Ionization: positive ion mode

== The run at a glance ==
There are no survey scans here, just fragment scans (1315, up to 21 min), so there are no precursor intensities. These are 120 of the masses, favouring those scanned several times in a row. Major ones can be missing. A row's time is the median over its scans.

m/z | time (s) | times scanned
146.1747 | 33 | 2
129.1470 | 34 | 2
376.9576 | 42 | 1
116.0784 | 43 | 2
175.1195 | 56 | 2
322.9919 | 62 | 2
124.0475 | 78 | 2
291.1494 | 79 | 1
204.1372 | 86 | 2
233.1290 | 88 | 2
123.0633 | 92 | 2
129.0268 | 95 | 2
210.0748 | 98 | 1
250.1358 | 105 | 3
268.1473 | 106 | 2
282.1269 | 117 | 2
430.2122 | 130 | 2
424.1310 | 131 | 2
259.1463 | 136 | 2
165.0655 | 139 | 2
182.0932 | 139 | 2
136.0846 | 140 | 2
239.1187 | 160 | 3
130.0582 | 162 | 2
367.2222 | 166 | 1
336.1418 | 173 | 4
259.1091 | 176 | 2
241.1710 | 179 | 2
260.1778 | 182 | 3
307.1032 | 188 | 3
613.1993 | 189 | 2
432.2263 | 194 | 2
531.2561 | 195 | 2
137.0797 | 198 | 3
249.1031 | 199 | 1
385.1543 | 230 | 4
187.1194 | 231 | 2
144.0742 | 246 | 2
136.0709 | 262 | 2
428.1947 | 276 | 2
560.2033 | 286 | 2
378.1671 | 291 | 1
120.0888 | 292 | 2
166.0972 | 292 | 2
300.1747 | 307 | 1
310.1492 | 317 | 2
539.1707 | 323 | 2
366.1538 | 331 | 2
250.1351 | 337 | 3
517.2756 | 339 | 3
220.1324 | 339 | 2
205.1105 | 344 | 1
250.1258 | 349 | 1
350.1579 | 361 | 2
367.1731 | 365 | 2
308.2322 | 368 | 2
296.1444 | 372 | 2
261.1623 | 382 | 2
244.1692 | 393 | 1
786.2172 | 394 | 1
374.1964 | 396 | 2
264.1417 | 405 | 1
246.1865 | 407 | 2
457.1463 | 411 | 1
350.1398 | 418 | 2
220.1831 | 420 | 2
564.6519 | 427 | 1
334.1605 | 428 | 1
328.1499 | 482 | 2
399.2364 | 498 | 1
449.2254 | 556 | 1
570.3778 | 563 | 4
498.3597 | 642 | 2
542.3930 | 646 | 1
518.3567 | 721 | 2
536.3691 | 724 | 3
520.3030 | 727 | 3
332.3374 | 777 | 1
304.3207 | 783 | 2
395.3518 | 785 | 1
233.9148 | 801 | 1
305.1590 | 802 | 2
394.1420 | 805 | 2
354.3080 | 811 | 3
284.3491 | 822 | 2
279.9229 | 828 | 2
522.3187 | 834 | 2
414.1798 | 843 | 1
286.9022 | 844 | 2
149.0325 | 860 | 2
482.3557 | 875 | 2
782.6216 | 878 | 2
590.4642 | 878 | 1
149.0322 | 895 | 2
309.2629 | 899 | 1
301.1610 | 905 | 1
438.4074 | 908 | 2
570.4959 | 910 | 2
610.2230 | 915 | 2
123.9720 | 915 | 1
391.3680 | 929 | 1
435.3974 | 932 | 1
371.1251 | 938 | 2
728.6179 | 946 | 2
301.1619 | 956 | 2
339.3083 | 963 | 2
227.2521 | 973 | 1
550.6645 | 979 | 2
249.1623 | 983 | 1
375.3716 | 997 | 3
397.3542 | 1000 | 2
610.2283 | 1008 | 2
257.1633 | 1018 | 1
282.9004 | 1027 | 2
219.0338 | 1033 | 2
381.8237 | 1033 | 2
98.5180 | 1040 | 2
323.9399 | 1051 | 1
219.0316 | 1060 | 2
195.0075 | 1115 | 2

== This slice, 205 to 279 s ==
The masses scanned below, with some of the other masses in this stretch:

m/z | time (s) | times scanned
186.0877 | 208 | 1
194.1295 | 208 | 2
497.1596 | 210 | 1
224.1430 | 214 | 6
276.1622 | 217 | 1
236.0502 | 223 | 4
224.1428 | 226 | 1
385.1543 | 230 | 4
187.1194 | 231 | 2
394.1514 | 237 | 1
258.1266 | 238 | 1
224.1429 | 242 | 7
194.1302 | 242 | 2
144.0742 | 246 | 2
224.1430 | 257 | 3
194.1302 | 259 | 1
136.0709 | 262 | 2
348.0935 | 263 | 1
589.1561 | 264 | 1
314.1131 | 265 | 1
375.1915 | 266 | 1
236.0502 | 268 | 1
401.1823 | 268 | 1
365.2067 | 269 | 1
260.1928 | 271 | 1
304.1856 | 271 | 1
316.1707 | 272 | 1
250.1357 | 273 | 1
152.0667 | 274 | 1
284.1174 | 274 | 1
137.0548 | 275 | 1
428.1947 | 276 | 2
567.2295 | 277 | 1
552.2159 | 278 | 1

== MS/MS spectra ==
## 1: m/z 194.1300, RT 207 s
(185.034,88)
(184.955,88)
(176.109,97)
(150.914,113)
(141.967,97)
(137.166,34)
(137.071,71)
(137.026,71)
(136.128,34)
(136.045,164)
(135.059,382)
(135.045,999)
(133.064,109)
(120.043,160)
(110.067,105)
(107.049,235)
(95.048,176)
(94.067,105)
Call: Ion formula probably C10H16N3O+. The call may need more than this one scan. Some main peaks are unassigned, so the spectrum may be mixed.

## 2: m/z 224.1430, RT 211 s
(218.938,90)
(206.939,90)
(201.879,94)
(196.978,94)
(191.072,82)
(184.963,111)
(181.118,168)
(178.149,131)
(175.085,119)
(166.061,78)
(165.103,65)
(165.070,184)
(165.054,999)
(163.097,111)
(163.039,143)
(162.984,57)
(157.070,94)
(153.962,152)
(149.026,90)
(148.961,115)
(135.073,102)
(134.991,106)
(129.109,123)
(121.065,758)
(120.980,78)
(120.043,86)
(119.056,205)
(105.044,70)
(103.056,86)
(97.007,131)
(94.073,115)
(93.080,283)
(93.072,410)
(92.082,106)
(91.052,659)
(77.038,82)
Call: Precursor loses C3H9N to 165.070. Fragments with one fitting formula: 93.072 C7H9+. No confident formula. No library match.

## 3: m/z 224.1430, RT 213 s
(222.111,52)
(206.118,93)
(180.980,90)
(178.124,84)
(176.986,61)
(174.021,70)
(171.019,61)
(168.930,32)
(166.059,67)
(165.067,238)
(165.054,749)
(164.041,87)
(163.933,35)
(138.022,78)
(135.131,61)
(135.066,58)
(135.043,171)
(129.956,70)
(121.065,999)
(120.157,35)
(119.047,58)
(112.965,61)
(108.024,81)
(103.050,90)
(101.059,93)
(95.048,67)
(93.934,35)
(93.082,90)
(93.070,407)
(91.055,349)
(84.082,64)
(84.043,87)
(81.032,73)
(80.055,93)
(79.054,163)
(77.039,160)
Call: Precursor loses C3H9N to 165.067. Fragments with one fitting formula: 84.082 C5H10N+. No confident formula. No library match.

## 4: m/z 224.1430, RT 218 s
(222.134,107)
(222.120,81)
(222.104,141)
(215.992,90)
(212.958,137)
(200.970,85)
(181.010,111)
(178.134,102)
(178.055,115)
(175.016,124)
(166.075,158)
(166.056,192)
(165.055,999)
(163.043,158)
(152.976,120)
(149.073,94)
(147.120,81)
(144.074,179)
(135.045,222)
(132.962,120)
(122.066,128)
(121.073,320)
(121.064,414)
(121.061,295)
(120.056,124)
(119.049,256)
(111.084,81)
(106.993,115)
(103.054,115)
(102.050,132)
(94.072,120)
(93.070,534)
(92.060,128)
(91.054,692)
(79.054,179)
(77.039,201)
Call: Precursor loses CH2O2 to 178.134. Formula candidates: C11H18N3O2+ 0.12. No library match.

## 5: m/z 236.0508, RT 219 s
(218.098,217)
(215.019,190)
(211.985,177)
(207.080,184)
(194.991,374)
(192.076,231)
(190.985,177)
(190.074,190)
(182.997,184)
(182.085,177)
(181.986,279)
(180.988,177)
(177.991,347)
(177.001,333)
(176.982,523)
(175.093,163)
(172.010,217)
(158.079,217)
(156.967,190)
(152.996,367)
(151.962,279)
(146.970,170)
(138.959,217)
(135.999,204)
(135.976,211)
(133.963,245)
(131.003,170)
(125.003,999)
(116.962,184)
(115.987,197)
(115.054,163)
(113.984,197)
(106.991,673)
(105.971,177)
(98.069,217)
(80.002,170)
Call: Ion formula probably C10H10N3O2S+. Some main peaks are unassigned, so the spectrum may be mixed.

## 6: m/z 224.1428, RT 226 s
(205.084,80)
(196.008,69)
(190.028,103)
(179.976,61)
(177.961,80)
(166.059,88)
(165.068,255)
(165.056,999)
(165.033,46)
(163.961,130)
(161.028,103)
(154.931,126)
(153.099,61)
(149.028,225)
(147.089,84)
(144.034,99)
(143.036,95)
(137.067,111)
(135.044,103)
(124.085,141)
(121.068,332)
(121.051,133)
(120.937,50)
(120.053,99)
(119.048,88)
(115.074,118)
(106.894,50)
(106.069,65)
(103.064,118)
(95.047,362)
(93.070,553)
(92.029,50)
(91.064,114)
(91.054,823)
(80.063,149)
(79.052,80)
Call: Precursor loses C3H9N to 165.068. Formula candidates: C16H18N+ 0.38. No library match.

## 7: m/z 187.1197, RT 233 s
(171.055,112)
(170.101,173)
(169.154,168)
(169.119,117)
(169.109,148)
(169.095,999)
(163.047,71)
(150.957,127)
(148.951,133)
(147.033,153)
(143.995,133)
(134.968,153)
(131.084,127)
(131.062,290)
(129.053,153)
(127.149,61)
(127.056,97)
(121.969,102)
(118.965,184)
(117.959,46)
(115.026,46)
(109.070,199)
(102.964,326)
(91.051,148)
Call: Precursor loses H2O to 169.109, C6H6 to 109.070. No confident formula. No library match.

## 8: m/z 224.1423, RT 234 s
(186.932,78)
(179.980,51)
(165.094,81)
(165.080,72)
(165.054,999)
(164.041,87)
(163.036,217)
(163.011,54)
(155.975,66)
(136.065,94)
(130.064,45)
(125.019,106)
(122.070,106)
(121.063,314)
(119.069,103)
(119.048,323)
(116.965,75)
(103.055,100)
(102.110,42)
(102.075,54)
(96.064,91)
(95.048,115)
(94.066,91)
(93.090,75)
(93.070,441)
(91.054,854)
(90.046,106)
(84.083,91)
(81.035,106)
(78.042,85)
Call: Fragments with one fitting formula: 94.066 C6H8N+. No confident formula. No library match.

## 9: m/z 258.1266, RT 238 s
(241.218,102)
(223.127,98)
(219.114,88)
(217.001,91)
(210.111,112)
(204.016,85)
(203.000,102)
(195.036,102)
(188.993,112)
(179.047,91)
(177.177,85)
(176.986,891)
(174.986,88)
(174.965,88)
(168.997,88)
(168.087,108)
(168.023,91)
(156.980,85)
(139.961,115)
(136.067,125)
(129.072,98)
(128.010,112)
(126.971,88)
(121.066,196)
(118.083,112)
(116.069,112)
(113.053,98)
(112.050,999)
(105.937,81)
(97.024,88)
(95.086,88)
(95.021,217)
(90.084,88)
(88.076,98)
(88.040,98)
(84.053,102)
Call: Fragments with one fitting formula: 116.069 C5H10NO2+, 88.076 C4H10NO+, 88.040 C3H6NO2+. No confident formula. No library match.

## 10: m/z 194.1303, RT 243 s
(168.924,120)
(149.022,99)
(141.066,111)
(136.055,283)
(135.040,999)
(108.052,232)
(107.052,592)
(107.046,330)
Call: Ion formula probably C10H16N3O+. The call may need more than this one scan. Some main peaks are unassigned, so the spectrum may be mixed.

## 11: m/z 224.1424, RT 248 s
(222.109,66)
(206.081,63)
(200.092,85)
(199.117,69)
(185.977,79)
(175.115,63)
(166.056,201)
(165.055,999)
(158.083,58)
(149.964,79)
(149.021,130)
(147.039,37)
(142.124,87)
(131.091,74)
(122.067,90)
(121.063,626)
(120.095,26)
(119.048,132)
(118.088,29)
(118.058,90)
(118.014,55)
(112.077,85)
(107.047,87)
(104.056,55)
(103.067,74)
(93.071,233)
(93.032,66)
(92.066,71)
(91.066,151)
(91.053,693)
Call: Fragments with one fitting formula: 93.071 C7H9+. Formula candidates: C11H18N3O2+ 0.09. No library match.

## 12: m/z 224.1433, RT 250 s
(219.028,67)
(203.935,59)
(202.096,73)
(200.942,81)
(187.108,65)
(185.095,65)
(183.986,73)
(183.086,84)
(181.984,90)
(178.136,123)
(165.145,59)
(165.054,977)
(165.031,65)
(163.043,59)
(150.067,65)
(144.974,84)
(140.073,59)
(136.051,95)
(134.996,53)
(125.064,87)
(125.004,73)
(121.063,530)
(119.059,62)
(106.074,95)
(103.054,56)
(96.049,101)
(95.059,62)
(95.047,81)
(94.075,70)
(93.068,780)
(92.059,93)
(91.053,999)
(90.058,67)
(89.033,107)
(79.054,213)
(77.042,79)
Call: Precursor loses CH2O2 to 178.136. Formula candidates: C11H18N3O2+ 0.14. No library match.

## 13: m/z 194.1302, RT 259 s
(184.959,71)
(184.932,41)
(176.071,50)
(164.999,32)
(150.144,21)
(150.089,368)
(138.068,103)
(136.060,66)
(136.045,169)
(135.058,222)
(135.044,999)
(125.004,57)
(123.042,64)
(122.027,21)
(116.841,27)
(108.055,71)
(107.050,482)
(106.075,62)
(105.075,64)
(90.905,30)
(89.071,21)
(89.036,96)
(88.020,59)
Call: Ion formula probably C10H16N3O+. The call may need more than this one scan.

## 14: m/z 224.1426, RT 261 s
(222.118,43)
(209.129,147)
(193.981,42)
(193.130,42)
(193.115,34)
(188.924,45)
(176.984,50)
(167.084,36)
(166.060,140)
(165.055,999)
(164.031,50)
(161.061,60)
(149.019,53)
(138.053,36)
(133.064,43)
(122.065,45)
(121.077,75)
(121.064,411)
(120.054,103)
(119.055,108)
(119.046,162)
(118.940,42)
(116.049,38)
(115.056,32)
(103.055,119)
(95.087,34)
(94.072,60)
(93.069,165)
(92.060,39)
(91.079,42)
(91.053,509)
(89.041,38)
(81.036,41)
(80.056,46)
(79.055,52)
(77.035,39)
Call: Formula candidates: C11H18N3O2+ 0.13. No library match.

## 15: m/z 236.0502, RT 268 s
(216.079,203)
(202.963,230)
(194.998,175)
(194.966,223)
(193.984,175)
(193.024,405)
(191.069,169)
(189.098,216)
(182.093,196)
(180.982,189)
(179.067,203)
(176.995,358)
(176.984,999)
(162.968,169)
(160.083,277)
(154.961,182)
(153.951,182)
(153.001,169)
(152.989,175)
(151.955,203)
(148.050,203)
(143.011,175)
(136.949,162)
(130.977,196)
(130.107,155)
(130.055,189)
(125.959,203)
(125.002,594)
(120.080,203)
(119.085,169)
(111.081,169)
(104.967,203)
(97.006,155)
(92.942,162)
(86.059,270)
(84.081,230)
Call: Fragments with one fitting formula: 86.059 C4H8NO+, 84.081 C5H10N+. Commonly read as 84.081 (lysine or pipecolate immonium), though other structures fit. No confident formula. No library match.

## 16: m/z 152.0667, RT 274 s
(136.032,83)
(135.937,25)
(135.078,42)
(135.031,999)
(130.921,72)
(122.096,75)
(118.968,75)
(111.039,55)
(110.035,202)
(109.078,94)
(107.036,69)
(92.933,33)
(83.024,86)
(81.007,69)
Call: No confident formula. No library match.

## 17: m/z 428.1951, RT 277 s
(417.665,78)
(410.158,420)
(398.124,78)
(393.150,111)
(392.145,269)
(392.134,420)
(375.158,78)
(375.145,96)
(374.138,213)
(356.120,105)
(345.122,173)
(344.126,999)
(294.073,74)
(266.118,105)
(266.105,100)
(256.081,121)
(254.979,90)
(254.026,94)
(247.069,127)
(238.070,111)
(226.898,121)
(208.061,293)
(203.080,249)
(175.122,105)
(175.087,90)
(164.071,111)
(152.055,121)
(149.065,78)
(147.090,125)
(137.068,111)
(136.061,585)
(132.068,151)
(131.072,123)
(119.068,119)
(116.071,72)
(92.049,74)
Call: Fragments with one fitting formula: 116.071 C5H10NO2+. Formula candidates: C20H30NO9+ 0.19. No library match.

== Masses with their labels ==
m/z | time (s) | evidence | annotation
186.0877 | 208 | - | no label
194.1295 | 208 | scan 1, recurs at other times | tentatively C10H16N3O+ (the spectrum may be mixed) (perhaps background, or a peak's tail)
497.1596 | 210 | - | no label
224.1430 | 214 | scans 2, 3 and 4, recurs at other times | no label (perhaps background, or a peak's tail)
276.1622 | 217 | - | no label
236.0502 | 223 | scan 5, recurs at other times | tentatively C10H10N3O2S+ (the spectrum may be mixed) (perhaps background, or a peak's tail)
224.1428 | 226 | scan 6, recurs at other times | no label (perhaps background, or a peak's tail)
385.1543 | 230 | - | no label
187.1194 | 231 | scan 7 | no label
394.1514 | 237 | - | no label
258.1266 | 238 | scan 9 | no label
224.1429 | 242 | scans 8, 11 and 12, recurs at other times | no label (perhaps background, or a peak's tail)
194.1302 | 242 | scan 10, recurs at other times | tentatively C10H16N3O+ (the spectrum may be mixed) (perhaps background, or a peak's tail)
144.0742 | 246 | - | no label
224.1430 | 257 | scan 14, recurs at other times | no label (perhaps background, or a peak's tail)
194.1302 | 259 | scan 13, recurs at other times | tentatively C10H16N3O+ (perhaps background, or a peak's tail)
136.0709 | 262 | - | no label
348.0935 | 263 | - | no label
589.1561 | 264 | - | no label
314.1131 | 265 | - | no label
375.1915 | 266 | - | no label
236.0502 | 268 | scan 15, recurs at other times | no label (perhaps background, or a peak's tail)
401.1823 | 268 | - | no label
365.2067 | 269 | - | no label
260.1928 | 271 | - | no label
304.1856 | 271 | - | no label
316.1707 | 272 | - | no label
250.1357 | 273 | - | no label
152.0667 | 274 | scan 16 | no label
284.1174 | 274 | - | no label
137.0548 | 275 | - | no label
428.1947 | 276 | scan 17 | no label
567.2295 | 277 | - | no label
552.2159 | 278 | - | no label